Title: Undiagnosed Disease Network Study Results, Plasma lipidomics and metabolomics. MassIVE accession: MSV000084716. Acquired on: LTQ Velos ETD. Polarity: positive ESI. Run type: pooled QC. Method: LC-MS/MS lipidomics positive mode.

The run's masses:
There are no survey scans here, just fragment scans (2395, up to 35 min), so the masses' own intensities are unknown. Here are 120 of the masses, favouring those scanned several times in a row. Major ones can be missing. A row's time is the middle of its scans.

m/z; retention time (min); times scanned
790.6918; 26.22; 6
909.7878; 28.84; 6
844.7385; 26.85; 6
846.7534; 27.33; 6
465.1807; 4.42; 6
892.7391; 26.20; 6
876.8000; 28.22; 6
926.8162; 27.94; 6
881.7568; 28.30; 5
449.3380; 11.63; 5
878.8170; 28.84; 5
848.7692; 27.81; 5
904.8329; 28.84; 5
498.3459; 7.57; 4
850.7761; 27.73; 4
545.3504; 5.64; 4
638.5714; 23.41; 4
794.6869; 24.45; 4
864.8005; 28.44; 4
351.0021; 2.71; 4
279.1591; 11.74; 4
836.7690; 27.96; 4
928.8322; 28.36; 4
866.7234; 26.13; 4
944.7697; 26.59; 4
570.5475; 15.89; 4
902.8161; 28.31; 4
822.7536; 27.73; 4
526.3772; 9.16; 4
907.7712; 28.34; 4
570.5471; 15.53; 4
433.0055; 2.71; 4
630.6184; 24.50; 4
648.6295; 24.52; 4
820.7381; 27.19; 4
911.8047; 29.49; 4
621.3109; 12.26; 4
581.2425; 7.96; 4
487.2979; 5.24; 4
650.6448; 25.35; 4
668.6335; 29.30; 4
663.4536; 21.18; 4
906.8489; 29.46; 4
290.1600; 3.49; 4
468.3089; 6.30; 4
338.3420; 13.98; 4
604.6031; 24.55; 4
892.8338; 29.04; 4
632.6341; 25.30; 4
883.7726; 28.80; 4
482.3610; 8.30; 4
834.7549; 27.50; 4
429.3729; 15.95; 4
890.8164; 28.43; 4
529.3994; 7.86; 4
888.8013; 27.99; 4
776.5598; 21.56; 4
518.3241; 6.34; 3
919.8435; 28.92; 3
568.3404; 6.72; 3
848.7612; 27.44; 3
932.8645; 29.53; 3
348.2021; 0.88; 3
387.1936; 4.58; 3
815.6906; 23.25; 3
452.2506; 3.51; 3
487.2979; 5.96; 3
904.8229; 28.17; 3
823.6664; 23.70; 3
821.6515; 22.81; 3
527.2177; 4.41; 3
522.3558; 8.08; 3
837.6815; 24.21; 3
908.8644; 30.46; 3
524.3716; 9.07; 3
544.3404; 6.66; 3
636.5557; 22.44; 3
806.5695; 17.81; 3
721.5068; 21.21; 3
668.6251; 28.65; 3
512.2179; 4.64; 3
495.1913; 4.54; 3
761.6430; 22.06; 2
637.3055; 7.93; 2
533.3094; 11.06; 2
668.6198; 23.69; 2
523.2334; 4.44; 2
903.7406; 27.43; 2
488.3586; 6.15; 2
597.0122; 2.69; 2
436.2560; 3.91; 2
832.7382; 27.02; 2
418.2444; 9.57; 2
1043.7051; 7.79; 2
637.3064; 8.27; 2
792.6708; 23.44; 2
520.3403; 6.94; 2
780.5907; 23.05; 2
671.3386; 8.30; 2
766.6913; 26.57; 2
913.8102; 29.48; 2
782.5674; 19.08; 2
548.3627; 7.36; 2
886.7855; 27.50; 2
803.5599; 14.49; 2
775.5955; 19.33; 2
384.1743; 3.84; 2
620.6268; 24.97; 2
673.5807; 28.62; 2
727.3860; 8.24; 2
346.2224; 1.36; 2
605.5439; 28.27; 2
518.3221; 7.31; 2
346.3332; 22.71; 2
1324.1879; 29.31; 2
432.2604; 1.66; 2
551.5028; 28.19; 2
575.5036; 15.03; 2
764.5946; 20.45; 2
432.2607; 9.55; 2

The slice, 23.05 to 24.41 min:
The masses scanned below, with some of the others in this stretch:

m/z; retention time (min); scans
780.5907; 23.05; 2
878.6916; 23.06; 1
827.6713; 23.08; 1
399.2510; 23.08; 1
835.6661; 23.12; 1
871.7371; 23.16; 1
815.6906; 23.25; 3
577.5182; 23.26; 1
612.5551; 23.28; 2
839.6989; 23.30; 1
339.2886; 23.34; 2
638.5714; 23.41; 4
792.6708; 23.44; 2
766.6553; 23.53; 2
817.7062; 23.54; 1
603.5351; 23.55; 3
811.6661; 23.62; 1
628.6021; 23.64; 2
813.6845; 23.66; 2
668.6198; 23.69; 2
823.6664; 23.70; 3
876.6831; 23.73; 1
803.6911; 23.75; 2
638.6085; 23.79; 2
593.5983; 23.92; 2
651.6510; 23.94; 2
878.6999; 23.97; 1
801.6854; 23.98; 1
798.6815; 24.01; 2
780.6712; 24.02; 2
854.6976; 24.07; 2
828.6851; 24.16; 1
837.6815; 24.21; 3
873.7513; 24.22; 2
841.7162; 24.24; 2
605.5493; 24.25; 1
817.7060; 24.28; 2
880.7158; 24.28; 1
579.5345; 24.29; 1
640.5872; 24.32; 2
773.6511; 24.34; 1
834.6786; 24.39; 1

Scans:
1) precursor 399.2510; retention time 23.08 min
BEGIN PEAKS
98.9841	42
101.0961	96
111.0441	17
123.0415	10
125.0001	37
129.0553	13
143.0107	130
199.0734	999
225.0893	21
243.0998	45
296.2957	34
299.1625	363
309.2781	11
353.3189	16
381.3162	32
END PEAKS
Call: C18H39O7P, seen as [M+H]+. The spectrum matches Tri(butoxyethyl)phosphate, CCCCOCCOP(=O)(OCCOCCCC)OCCOCCCC (MSI level 2). A positional isomer or stereoisomer could give the same spectrum. (Organic acids and derivatives / Organic phosphoric acids and derivatives).
Annotated peaks:
98.9841 = H4O4P+
101.0961 = C6H13O+
125.0001 = C2H6O4P+
143.0107 = C2H8O5P+
199.0734 = C6H16O5P+
225.0893 = C8H18O5P+ (loss of C10H22O2)
243.0998 = C8H20O6P+ (loss of C10H20O)
299.1625 = C12H28O6P+ (loss of C6H12O)

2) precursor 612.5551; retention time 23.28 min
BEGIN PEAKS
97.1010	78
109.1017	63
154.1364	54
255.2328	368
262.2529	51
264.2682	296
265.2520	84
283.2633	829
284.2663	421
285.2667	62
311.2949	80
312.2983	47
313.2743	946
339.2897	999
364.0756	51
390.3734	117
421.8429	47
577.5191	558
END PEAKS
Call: Ion formula C37H74NO5+; adduct and structure open. Class: Glycerolipids.
Annotated peaks:
97.1010 = C7H13+
109.1017 = C8H13+
255.2328 = C16H31O2+
262.2529 = C18H32N+
264.2682 = C18H34N+
265.2520 = C18H33O+
283.2633 = C18H35O2+
311.2949 = C20H39O2+
313.2743 = C19H37O3+
339.2897 = C21H39O3+
577.5191 = C37H69O4+ (loss of H2O + NH3)

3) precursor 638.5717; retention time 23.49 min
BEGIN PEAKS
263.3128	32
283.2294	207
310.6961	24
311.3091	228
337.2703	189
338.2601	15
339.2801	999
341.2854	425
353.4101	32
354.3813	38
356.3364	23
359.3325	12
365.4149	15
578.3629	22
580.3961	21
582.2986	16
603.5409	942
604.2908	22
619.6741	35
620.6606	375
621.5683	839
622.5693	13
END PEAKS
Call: Ion formula probably C39H76NO5+.

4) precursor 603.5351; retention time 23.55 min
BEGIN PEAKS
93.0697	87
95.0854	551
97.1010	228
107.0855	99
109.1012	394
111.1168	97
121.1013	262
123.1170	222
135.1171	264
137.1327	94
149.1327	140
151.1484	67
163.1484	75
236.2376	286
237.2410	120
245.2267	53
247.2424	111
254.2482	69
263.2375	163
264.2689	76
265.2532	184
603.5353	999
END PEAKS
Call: Ion C39H71O4+, likely [M+H-H2O]+ of C39H72O5; structure open. Class: Glycerolipids.
Annotated peaks:
93.0697 = C7H9+
95.0854 = C7H11+
97.1010 = C7H13+
107.0855 = C8H11+
109.1012 = C8H13+
111.1168 = C8H15+
121.1013 = C9H13+
123.1170 = C9H15+
135.1171 = C10H15+
137.1327 = C10H17+
149.1327 = C11H17+
151.1484 = C11H19+
163.1484 = C12H19+
245.2267 = C18H29+
247.2424 = C18H31+
263.2375 = C18H31O+
265.2532 = C18H33O+
603.5353 = C39H71O4+ precursor

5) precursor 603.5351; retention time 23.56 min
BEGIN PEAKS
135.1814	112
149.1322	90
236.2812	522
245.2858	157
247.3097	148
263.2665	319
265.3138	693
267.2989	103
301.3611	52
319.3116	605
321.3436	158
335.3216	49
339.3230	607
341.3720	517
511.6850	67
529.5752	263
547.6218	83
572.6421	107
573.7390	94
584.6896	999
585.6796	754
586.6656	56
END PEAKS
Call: Ion formula probably C39H71O4+.

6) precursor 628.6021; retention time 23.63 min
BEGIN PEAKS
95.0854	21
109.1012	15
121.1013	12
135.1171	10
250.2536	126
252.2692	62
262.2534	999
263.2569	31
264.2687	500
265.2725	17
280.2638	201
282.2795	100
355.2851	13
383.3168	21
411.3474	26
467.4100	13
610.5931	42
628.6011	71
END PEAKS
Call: Ion formula C42H78NO2+; adduct and structure open.
Annotated peaks:
250.2536 = C17H32N+
252.2692 = C17H34N+
262.2534 = C18H32N+
264.2687 = C18H34N+
280.2638 = C18H34NO+
282.2795 = C18H36NO+
610.5931 = C42H76NO+ (loss of H2O)
628.6011 = C42H78NO2+ precursor

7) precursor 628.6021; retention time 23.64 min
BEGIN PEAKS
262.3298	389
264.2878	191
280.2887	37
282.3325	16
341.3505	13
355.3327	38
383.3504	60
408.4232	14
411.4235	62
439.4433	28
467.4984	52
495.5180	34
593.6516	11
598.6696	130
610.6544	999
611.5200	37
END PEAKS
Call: Likely inorganic or metal-containing ion.

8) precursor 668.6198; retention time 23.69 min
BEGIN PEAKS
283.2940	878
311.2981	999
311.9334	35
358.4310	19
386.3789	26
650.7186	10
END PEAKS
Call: Ion formula probably C41H82NO5+. A better scan would help confirm this. Some main peaks are unassigned, so the spectrum may be mixed.

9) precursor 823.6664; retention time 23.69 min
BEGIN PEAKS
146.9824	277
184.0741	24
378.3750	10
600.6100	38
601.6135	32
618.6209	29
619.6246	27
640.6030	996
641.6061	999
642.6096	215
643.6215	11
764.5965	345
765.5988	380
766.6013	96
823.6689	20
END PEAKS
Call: Ion formula C46H93N2NaO6P+; adduct and structure open. Class: Sphingolipids.
Annotated peaks:
146.9824 = C2H5NaO4P+
764.5965 = C43H84NNaO6P+ (loss of C3H9N)
823.6689 = C46H93N2NaO6P+ precursor

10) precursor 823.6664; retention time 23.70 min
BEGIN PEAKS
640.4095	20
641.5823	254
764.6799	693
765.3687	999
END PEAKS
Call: Ion formula C46H93N2NaO6P+; adduct and structure open. A better scan would help confirm this. Some main peaks are unassigned, so the spectrum may be mixed.

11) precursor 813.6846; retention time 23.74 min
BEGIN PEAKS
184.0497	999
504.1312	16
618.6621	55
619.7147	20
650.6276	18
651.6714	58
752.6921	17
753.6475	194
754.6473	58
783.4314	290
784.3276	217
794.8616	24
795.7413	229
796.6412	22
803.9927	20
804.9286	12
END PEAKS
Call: Likely the lipid SM 42:2;O2 (C47H93N2O6P, [M+H]+). A better scan would help confirm this.
Annotated peaks:
754.6473 = C45H89NO5P+ (loss of C2H5NO)

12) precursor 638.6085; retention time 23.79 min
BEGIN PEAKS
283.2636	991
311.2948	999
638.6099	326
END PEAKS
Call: Ion formula probably C40H80NO4+.
Annotated peaks:
283.2636 = C18H35O2+
311.2948 = C20H39O2+
638.6099 = C40H80NO4+ precursor

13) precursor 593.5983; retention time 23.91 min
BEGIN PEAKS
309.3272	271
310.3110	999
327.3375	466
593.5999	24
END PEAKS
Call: [M+H]+ of C38H76N2O2; probably CCCCCCCCCCCCCCCCCC(=O)NCCNC(=O)CCCCCCCCCCCCCCCCC or a near isomer. Class: Fatty Acyls.
Annotated peaks:
309.3272 = C20H41N2+
310.3110 = C20H40NO+
327.3375 = C20H43N2O+
593.5999 = C38H77N2O2+ precursor

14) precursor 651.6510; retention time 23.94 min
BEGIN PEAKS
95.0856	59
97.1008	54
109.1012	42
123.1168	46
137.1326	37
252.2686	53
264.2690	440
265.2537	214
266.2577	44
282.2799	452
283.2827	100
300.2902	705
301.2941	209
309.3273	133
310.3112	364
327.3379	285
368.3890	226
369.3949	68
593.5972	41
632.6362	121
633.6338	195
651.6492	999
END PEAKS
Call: Likely inorganic or metal-containing ion. A better scan would help confirm this.

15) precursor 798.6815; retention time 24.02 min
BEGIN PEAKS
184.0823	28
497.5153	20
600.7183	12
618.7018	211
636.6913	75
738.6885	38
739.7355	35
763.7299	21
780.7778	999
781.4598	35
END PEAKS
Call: Ion formula C47H92NO8+; adduct and structure open. A better scan would help confirm this. Some main peaks are unassigned, so the spectrum may be mixed.

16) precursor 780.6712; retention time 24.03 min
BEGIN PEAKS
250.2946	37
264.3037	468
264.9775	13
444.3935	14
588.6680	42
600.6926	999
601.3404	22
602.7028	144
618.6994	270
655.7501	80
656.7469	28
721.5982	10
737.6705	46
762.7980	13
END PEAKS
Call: Ion formula C47H90NO7+; adduct and structure open. A better scan would help confirm this. Some main peaks are unassigned, so the spectrum may be mixed.

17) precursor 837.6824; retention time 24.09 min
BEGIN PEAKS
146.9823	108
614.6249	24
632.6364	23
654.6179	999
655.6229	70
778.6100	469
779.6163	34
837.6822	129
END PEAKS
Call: Likely the lipid SM 42:1;O2 (C47H95N2O6P, [M+Na]+).
Annotated peaks:
146.9823 = C2H5NaO4P+
778.6100 = C44H86NNaO6P+ (loss of C3H9N)
837.6822 = C47H95N2NaO6P+ precursor

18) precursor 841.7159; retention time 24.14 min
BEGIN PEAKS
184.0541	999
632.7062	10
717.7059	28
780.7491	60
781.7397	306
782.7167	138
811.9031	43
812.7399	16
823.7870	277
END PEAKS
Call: Ion formula probably C49H98N2O6P+. A better scan would help confirm this. Some main peaks are unassigned, so the spectrum may be mixed.

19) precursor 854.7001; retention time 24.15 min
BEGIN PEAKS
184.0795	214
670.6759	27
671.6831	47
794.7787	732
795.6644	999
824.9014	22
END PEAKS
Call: Ion formula probably C50H97NO7P+. A better scan would help confirm this.
Annotated peaks:
795.6644 = C48H92O6P+ (loss of C2H5NO)

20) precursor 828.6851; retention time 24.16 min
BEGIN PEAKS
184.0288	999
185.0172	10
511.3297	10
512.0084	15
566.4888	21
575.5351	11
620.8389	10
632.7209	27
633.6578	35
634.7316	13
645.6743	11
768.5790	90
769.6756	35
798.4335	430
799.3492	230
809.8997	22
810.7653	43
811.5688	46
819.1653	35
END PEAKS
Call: Ion formula probably C48H95NO7P+. A better scan would help confirm this.
Annotated peaks:
184.0288 = C8H9O3P+•

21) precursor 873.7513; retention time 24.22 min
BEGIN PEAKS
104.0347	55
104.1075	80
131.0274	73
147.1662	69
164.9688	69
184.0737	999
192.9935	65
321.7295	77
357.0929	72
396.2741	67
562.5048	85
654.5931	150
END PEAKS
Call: Fragments with one fitting formula: 104.1075 C5H14NO+, 104.0347 C3H6NO3+.

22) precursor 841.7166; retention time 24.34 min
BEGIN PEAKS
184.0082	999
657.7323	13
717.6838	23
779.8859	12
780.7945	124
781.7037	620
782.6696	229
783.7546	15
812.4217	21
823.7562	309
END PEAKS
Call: Likely the lipid SM 44:2;O2 (C49H97N2O6P, [M+H]+). A better scan would help confirm this.

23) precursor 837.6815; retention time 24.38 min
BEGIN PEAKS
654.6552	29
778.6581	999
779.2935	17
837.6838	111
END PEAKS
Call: Likely the lipid SM 42:1;O2 (C47H95N2O6P, [M+Na]+). A better scan would help confirm this.

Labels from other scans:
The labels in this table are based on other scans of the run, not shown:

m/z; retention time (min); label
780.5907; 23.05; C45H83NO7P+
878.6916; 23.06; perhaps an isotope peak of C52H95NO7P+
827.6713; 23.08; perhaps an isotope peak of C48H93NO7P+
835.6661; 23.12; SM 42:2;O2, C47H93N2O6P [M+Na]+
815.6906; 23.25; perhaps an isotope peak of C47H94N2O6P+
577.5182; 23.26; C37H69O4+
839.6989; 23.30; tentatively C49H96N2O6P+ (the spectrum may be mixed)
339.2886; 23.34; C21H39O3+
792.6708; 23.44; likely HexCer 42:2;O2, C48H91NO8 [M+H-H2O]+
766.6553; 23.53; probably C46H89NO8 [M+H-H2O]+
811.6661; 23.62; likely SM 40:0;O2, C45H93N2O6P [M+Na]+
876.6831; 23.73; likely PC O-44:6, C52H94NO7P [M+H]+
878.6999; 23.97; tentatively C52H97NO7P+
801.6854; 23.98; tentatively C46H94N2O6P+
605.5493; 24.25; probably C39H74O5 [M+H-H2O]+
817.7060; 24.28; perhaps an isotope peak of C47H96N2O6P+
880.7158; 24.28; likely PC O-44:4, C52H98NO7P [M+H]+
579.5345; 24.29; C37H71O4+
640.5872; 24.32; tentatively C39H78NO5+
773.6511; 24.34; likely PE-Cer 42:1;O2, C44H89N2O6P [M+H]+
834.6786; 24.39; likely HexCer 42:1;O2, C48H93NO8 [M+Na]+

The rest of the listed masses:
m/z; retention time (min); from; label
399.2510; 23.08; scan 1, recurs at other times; putatively Tri(butoxyethyl)phosphate, C18H39O7P [M+H]+, usually a lab contaminant (perhaps background, or a peak's tail)
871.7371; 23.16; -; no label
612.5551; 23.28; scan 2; C37H74NO5+
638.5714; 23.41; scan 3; tentatively C39H76NO5+
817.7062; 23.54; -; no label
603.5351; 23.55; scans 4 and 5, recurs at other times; probably C39H72O5 [M+H-H2O]+ (perhaps background, or a peak's tail)
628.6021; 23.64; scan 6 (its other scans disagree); C42H78NO2+
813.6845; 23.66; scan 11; likely SM 42:2;O2, C47H93N2O6P [M+H]+
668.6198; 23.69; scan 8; tentatively C41H82NO5+ (the spectrum may be mixed)
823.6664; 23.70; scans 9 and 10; C46H93N2NaO6P+
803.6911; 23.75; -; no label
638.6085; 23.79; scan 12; tentatively C40H80NO4+
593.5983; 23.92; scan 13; likely CCCCCCCCCCCCCCCCCC(=O)NCCNC(=O)CCCCCCCCCCCCCCCCC or an isomer, C38H76N2O2 [M+H]+, usually a lab contaminant
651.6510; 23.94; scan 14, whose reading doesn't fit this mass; no label
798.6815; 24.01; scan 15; probably C47H92NO8+ (the spectrum may be mixed)
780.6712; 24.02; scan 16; probably C47H90NO7+ (the spectrum may be mixed)
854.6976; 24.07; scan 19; tentatively C50H97NO7P+
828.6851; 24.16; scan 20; tentatively C48H95NO7P+
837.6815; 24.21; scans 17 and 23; likely SM 42:1;O2, C47H95N2O6P [M+Na]+
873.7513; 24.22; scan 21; no label
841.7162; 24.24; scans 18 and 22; likely SM 44:2;O2, C49H97N2O6P [M+H]+